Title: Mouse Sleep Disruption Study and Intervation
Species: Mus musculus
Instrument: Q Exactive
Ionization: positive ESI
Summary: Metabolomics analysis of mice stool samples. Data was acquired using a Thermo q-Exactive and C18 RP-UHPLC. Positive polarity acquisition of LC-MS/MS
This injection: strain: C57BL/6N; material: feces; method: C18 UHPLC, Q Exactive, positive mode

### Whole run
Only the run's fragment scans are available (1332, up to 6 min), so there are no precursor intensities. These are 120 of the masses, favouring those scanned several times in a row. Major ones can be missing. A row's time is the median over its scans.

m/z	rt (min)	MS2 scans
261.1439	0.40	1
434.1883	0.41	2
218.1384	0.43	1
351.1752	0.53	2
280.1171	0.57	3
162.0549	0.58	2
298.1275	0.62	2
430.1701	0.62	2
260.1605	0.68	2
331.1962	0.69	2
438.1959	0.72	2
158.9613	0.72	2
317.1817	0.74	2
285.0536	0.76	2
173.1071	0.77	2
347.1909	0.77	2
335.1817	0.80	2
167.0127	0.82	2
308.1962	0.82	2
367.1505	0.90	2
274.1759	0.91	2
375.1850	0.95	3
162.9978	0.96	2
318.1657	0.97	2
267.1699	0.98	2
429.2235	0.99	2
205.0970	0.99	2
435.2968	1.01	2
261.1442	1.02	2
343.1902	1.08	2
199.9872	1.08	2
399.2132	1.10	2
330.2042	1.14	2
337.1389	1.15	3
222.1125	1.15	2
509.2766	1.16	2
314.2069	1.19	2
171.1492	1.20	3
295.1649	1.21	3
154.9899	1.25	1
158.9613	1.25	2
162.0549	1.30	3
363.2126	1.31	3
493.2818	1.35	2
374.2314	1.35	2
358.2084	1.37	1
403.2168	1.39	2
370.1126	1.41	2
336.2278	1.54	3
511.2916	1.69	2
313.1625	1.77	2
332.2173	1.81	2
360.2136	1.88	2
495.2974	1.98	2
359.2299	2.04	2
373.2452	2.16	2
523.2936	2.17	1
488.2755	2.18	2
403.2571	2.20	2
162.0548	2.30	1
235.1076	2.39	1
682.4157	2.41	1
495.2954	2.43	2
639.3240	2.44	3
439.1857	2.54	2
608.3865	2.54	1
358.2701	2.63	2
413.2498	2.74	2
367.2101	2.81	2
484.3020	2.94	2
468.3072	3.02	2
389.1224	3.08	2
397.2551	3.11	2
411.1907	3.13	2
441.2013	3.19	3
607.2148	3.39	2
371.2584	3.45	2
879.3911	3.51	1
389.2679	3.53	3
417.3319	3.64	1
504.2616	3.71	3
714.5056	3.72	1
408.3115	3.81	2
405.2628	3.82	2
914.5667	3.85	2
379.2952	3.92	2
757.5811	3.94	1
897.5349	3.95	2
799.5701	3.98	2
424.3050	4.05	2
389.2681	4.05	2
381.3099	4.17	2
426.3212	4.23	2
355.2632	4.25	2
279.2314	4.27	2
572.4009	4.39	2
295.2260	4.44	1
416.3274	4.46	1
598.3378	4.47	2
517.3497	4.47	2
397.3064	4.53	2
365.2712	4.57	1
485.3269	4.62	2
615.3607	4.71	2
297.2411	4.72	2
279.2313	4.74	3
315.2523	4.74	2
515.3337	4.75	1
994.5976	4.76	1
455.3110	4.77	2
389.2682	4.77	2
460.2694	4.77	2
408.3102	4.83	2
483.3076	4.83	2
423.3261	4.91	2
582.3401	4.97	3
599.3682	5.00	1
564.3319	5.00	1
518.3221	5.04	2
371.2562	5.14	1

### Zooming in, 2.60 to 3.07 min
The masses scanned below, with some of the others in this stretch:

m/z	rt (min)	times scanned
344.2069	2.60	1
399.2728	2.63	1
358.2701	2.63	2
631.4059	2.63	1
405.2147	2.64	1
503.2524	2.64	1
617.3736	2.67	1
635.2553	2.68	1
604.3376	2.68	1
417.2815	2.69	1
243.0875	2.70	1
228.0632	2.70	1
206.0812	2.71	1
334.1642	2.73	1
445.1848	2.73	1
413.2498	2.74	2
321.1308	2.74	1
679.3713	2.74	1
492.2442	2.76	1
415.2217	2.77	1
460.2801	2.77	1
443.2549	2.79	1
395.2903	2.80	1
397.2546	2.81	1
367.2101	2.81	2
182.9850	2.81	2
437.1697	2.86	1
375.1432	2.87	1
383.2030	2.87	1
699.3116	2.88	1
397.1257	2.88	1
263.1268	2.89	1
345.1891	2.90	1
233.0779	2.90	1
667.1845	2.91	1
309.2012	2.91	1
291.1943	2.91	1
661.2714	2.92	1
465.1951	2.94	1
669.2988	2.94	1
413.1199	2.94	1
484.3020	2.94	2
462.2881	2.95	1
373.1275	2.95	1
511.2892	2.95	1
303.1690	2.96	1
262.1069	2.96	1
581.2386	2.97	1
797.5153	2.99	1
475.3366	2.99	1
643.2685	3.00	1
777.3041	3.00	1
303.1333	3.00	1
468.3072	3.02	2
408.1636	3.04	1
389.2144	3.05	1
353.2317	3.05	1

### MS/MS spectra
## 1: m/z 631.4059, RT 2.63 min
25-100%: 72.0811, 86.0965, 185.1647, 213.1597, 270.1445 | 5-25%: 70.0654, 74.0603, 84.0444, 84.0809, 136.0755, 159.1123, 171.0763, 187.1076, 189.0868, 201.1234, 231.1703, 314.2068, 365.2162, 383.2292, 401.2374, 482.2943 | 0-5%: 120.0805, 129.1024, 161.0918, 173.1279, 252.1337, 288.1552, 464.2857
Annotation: [M+H]+ of C29H54N6O9; a weak lead is CC(C)CC(N)C(=O)NC(C(=O)NC(C(=O)NC(C(=O)NC(CO)C(=O)NC(CC(C)C)C(=O)O)C(C)C)C(C)O)C(C)C or something close to it.
Annotated peaks: 314.2068: C15H28N3O4+; 270.1445: C12H20N3O4+; 231.1703: C11H23N2O3+; 213.1597: C11H21N2O2+; 201.1234: C9H17N2O3+; 189.0868: C7H13N2O4+; 187.1076: C8H15N2O3+; 185.1647: C10H21N2O+; 171.0763: C7H11N2O3+; 159.1123: C7H15N2O2+; 136.0755: C8H10NO+; 120.0805: C8H10N+; 86.0965: C5H12N+; 84.0809: C5H10N+; 84.0444: C4H6NO+; 74.0603: C3H8NO+; 72.0811: C4H10N+; 70.0654: C4H8N+

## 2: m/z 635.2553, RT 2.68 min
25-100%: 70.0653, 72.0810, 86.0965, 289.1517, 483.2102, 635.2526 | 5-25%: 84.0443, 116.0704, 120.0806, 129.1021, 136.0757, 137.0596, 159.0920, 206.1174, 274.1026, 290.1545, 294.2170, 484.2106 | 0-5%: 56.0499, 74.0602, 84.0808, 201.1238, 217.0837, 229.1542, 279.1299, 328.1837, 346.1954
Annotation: Small ions: 120.0806 C8H10N+, 116.0704 C5H10NO2+, 86.0965 C5H12N+, 84.0443 C4H6NO+, 72.0810 C4H10N+, 70.0653 C4H8N+. Commonly read as 120.0806 (phenylalanine immonium), 86.0965 (leucine or isoleucine immonium), 70.0653 (proline immonium), though other structures fit. Formula: undetermined. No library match.

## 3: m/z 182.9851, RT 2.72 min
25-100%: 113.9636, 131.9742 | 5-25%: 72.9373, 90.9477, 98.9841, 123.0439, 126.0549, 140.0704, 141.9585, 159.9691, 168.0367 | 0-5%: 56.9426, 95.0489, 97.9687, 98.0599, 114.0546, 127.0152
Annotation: Reads as inorganic or metal-containing ion.

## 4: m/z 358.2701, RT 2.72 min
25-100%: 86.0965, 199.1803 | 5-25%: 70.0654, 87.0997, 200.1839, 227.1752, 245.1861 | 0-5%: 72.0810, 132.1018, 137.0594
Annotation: Likely formula C18H35N3O4 ([M+H]+, ion C18H36N3O4+).
Annotated peaks: 245.1861: C12H25N2O3+; 227.1752: C12H23N2O2+; 199.1803: C11H23N2O+; 137.0594: C8H9O2+; 86.0965: C5H12N+; 70.0654: C4H8N+
Ranked candidates for C18H35N3O4 [M+H]+: 15% Leu-leu-leu, CC(C)CC(N)C(=O)NC(CC(C)C)C(=O)NC(CC(C)C)C(=O)O; 4% Ile-Ile-Ile, CCC(C)C(N)C(=O)NC(C(=O)NC(C(=O)O)C(C)CC)C(C)CC; 81% something else

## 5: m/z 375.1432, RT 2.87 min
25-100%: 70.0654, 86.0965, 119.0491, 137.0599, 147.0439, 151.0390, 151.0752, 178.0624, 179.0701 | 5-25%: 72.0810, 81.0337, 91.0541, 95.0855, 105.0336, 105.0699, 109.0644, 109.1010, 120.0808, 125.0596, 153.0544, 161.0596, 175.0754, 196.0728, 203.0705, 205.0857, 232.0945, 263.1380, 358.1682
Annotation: Small ions: 120.0808 C8H10N+, 109.1010 C8H13+, 105.0699 C8H9+, 95.0855 C7H11+, 91.0541 C7H7+, 86.0965 C5H12N+, 72.0810 C4H10N+, 70.0654 C4H8N+. Commonly read as 91.0541 (benzyl or tropylium), 86.0965 (leucine or isoleucine immonium), 70.0654 (proline immonium), though other structures fit. Formula: undetermined. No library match.

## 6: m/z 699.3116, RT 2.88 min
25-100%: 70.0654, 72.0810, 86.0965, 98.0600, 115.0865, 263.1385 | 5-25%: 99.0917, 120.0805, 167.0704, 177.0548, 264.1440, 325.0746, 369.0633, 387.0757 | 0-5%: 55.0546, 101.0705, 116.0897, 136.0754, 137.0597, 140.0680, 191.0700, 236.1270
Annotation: Small ions: 120.0805 C8H10N+, 115.0865 C5H11N2O+, 99.0917 C5H11N2+, 86.0965 C5H12N+, 72.0810 C4H10N+, 70.0654 C4H8N+. Commonly read as 86.0965 (leucine or isoleucine immonium), 70.0654 (proline immonium), though other structures fit. Formula: undetermined. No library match.

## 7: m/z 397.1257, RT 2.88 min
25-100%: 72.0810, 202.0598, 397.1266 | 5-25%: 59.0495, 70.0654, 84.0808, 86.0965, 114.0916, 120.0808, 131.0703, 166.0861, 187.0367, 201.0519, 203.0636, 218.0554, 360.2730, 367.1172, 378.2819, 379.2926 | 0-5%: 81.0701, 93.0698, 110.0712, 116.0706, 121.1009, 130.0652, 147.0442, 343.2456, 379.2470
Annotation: Small ions: 120.0808 C8H10N+, 114.0916 C6H12NO+, 86.0965 C5H12N+, 84.0808 C5H10N+, 72.0810 C4H10N+, 70.0654 C4H8N+, 59.0495 C3H7O+. Commonly read as 86.0965 (leucine or isoleucine immonium), 70.0654 (proline immonium), though other structures fit. Formula: undetermined. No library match.

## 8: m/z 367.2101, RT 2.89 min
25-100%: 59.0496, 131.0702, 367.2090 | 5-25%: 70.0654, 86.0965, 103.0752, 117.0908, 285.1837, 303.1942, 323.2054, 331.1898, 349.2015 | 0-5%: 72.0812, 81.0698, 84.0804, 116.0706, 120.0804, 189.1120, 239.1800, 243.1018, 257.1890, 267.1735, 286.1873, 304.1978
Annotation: Mass differences fit H2O to 349.2015, 2 H2O to 331.1898, CH2O2 + H2O to 303.1942. Small ions: 116.0706 C5H10NO2+, 86.0965 C5H12N+, 81.0698 C6H9+, 72.0812 C4H10N+, 70.0654 C4H8N+, 59.0496 C3H7O+. Formula: undetermined. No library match.

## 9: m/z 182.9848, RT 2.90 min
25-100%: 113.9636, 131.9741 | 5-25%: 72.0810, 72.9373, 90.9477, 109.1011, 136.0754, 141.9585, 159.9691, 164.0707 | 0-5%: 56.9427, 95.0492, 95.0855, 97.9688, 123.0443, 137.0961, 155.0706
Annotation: Reads as inorganic or metal-containing ion.

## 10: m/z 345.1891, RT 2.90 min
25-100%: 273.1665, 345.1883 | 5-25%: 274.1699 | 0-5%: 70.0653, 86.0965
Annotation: Likely formula C15H30O7 ([M+Na]+, ion C15H30NaO7+). A better scan would help confirm this.
Annotated peaks: 345.1883: precursor; 273.1665: C12H26NaO5+
Ranked candidates for C15H30O7 [M+Na]+: 18% CC(O)COC(C)COC(C)COC(C)COCCC(=O)O; 10% CC(O)COC(C)COC(C)COC(C)COC(C)C(=O)O (in silico); 6% CCCCOCCOCCOCCOCCOCCC(=O)O; 66% something else

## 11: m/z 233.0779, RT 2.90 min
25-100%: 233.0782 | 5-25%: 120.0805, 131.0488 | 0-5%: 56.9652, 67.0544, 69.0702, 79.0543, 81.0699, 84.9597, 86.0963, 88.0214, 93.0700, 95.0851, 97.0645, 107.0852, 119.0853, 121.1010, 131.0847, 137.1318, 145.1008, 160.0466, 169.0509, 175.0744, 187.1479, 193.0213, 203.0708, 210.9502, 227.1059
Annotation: Small ions: 131.0847 C10H11+, 121.1010 C9H13+, 119.0853 C9H11+, 107.0852 C8H11+, 95.0851 C7H11+, 93.0700 C7H9+, 86.0963 C5H12N+, 81.0699 C6H9+, 79.0543 C6H7+, 69.0702 C5H9+, 67.0544 C5H7+. Commonly read as 86.0963 (leucine or isoleucine immonium), though other structures fit. Formula: undetermined. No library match.

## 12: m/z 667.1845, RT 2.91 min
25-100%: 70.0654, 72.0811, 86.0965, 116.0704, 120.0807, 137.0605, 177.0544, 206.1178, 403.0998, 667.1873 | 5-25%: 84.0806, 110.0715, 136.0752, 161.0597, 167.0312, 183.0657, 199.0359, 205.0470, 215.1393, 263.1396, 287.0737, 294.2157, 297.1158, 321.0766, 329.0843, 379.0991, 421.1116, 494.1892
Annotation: Small ions: 137.0605 C8H9O2+, 120.0807 C8H10N+, 116.0704 C5H10NO2+, 86.0965 C5H12N+, 84.0806 C5H10N+, 72.0811 C4H10N+, 70.0654 C4H8N+. Commonly read as 120.0807 (phenylalanine immonium), 86.0965 (leucine or isoleucine immonium), 70.0654 (proline immonium), though other structures fit. Formula: undetermined. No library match.

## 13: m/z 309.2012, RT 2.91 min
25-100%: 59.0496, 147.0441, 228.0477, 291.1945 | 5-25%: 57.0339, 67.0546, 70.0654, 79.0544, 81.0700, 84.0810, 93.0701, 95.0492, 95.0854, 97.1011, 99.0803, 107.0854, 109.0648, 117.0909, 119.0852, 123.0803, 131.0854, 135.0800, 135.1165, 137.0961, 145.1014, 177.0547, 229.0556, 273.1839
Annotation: Small ions: 145.1014 C11H13+, 135.1165 C10H15+, 131.0854 C10H11+, 119.0852 C9H11+, 107.0854 C8H11+, 97.1011 C7H13+, 95.0854 C7H11+, 93.0701 C7H9+, 84.0810 C5H10N+, 81.0700 C6H9+, 79.0544 C6H7+, 70.0654 C4H8N+, 67.0546 C5H7+, 59.0496 C3H7O+, 57.0339 C3H5O+. Formula: undetermined. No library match.

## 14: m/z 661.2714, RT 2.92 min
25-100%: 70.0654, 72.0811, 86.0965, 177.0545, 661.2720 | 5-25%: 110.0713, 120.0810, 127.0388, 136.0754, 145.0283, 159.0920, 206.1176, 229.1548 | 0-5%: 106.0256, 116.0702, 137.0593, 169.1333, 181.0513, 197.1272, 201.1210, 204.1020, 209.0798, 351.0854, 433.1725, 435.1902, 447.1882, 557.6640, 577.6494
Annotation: Small ions: 120.0810 C8H10N+, 86.0965 C5H12N+, 72.0811 C4H10N+, 70.0654 C4H8N+. Commonly read as 120.0810 (phenylalanine immonium), 86.0965 (leucine or isoleucine immonium), 70.0654 (proline immonium), though other structures fit. Formula: undetermined. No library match.

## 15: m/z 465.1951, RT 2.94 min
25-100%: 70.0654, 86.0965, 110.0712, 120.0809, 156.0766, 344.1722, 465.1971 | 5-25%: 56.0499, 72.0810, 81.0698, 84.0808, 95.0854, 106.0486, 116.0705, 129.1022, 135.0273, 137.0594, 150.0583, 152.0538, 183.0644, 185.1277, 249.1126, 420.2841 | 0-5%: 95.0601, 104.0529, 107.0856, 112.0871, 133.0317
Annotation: Likely formula C24H30N2O6 ([M+Na]+, ion C24H30N2NaO6+). This ion alone may not settle the call.
Annotated peaks: 465.1971: precursor; 249.1126: C14H17O4+; 185.1277: C9H17N2O2+; 183.0644: C9H11O4+; 137.0594: C8H9O2+; 129.1022: C6H13N2O+; 120.0809: C8H10N+; 116.0705: C5H10NO2+; 107.0856: C8H11+; 95.0854: C7H11+; 95.0601: C5H7N2+; 86.0965: C5H12N+; 84.0808: C5H10N+; 81.0698: C6H9+; 72.0810: C4H10N+; 70.0654: C4H8N+; 56.0499: C3H6N+

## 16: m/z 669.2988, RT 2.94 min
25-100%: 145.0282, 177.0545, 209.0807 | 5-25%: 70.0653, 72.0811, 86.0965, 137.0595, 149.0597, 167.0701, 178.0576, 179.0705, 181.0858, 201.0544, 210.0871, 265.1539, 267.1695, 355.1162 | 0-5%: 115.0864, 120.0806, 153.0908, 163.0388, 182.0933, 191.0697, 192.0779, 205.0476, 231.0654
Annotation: Best ion formula, uncertain: C35H45N2O11+.
Annotated peaks: 355.1162: C20H19O6+; 267.1695: C14H23N2O3+; 265.1539: C14H21N2O3+; 209.0807: C11H13O4+; 201.0544: C12H9O3+; 191.0697: C11H11O3+; 181.0858: C10H13O3+; 179.0705: C10H11O3+; 177.0545: C10H9O3+; 167.0701: C9H11O3+; 149.0597: C9H9O2+; 145.0282: C9H5O2+; 137.0595: C8H9O2+; 86.0965: C5H12N+; 72.0811: C4H10N+; 70.0653: C4H8N+

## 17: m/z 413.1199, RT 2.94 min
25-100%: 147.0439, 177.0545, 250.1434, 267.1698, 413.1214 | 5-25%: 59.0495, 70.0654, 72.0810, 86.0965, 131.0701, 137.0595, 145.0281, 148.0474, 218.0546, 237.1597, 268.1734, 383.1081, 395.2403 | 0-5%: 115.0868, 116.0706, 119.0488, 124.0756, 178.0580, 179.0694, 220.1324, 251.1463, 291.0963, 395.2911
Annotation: Small ions: 86.0965 C5H12N+, 72.0810 C4H10N+, 70.0654 C4H8N+, 59.0495 C3H7O+. Candidate ion formulas, none certain: C18H25N2O5S2+ 0.13. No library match.

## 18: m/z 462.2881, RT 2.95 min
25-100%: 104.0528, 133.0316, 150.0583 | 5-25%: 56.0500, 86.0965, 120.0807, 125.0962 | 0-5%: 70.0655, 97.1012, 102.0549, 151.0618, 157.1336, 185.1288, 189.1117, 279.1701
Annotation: Best ion formula, uncertain: C23H44NO6S+.
Annotated peaks: 189.1117: C9H17O4+; 150.0583: C5H12NO2S+; 133.0316: C5H9O2S+; 125.0962: C8H13O+; 120.0807: C8H10N+; 104.0528: C4H10NS+; 102.0549: C4H8NO2+; 97.1012: C7H13+; 86.0965: C5H12N+; 56.0500: C3H6N+

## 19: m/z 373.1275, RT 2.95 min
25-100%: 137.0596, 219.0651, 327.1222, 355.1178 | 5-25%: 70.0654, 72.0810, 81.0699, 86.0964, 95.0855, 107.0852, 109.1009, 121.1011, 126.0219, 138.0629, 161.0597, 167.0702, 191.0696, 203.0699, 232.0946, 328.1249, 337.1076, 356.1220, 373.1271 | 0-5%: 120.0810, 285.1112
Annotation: Mass differences fit H2O to 355.1178, 2 H2O to 337.1076, CH2O2 to 327.1222. Small ions: 121.1011 C9H13+, 109.1009 C8H13+, 107.0852 C8H11+, 95.0855 C7H11+, 86.0964 C5H12N+, 81.0699 C6H9+, 72.0810 C4H10N+, 70.0654 C4H8N+. Commonly read as 86.0964 (leucine or isoleucine immonium), though other structures fit. Formula: undetermined. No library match.

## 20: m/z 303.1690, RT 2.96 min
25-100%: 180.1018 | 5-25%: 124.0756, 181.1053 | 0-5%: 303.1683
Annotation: Best ion formula, uncertain: C17H23N2O3+.
Annotated peaks: 303.1683: precursor; 180.1018: C10H14NO2+; 124.0756: C7H10NO+

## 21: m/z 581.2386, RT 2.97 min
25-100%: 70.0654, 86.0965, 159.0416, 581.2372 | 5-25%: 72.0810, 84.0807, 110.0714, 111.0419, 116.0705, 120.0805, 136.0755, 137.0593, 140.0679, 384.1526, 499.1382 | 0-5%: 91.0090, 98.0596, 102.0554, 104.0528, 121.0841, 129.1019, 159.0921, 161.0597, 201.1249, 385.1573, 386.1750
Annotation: Small ions: 120.0805 C8H10N+, 116.0705 C5H10NO2+, 102.0554 C4H8NO2+, 86.0965 C5H12N+, 84.0807 C5H10N+, 72.0810 C4H10N+, 70.0654 C4H8N+. Commonly read as 120.0805 (phenylalanine immonium), 86.0965 (leucine or isoleucine immonium), 84.0807 (lysine or pipecolate immonium), though other structures fit. Formula: undetermined. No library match.

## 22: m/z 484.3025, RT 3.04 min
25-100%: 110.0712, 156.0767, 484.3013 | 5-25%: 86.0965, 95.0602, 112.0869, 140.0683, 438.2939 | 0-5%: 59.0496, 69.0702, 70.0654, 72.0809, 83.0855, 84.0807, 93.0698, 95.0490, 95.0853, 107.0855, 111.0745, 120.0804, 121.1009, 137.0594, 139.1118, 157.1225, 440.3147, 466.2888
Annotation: Likely formula C24H41N3O7 ([M+H]+, ion C24H42N3O7+). Likely class: Carboxylic acids and derivatives. A better scan would help confirm this.
Annotated peaks: 484.3013: precursor; 466.2888: C24H40N3O6+; 438.2939: C23H40N3O5+; 156.0767: C6H10N3O2+; 137.0594: C8H9O2+; 121.1009: C9H13+; 120.0804: C8H10N+; 112.0869: C5H10N3+; 110.0712: C5H8N3+; 107.0855: C8H11+; 95.0853: C7H11+; 95.0602: C5H7N2+; 86.0965: C5H12N+; 83.0855: C6H11+; 72.0809: C4H10N+; 70.0654: C4H8N+; 59.0496: C3H7O+

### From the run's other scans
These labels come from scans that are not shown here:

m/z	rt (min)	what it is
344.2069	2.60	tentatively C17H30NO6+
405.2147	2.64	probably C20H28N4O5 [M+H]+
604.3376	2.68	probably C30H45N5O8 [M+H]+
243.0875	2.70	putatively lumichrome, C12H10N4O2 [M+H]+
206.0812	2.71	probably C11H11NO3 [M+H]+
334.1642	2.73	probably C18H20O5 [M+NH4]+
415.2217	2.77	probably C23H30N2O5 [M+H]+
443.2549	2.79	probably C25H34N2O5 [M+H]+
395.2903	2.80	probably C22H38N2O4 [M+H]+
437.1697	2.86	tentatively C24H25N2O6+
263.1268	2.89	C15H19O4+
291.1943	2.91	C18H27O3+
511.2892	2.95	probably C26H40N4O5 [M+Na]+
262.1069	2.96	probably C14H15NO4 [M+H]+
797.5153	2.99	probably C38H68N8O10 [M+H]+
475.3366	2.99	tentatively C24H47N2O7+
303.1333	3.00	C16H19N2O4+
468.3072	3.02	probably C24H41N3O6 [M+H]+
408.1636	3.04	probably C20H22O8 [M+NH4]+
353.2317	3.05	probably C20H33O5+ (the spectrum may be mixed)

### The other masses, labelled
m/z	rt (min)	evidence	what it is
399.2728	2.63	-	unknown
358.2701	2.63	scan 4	probably C18H35N3O4 [M+H]+
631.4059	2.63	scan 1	tentatively CC(C)CC(N)C(=O)NC(C(=O)NC(C(=O)NC(C(=O)NC(CO)C(=O)NC(CC(C)C)C(=O)O)C(C)C)C(C)O)C(C)C or an isomer, C29H54N6O9 [M+H]+
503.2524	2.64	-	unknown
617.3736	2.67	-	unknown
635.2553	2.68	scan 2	unknown
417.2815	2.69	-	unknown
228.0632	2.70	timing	probably [M+Na]+ of the molecule that gives 206.0812 (C11H11NO3)
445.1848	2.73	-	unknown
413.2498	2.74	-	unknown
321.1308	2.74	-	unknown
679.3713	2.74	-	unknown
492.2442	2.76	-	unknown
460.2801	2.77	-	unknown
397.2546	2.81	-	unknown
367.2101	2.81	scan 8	unknown
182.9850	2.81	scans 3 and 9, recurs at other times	probably an inorganic or metal-containing ion (perhaps background, or a peak's tail)
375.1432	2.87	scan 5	unknown
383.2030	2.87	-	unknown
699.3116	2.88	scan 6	unknown
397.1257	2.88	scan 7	unknown
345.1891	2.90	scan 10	probably C15H30O7 [M+Na]+
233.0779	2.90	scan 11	unknown
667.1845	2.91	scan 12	unknown
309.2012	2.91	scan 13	unknown
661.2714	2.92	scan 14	unknown
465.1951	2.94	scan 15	probably C24H30N2O6 [M+Na]+
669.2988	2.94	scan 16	tentatively C35H45N2O11+
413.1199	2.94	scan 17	unknown
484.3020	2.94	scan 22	probably C24H41N3O7 [M+H]+
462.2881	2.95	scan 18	tentatively C23H44NO6S+
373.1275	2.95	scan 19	unknown
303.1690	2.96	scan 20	tentatively C17H23N2O3+
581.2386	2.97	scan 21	unknown
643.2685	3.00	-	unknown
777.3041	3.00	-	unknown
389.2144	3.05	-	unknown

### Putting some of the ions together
- At 2.71 min, 2 masses probably come from one molecule, C11H11NO3: 206.0812 [M+H]+ and 228.0632 [M+Na]+.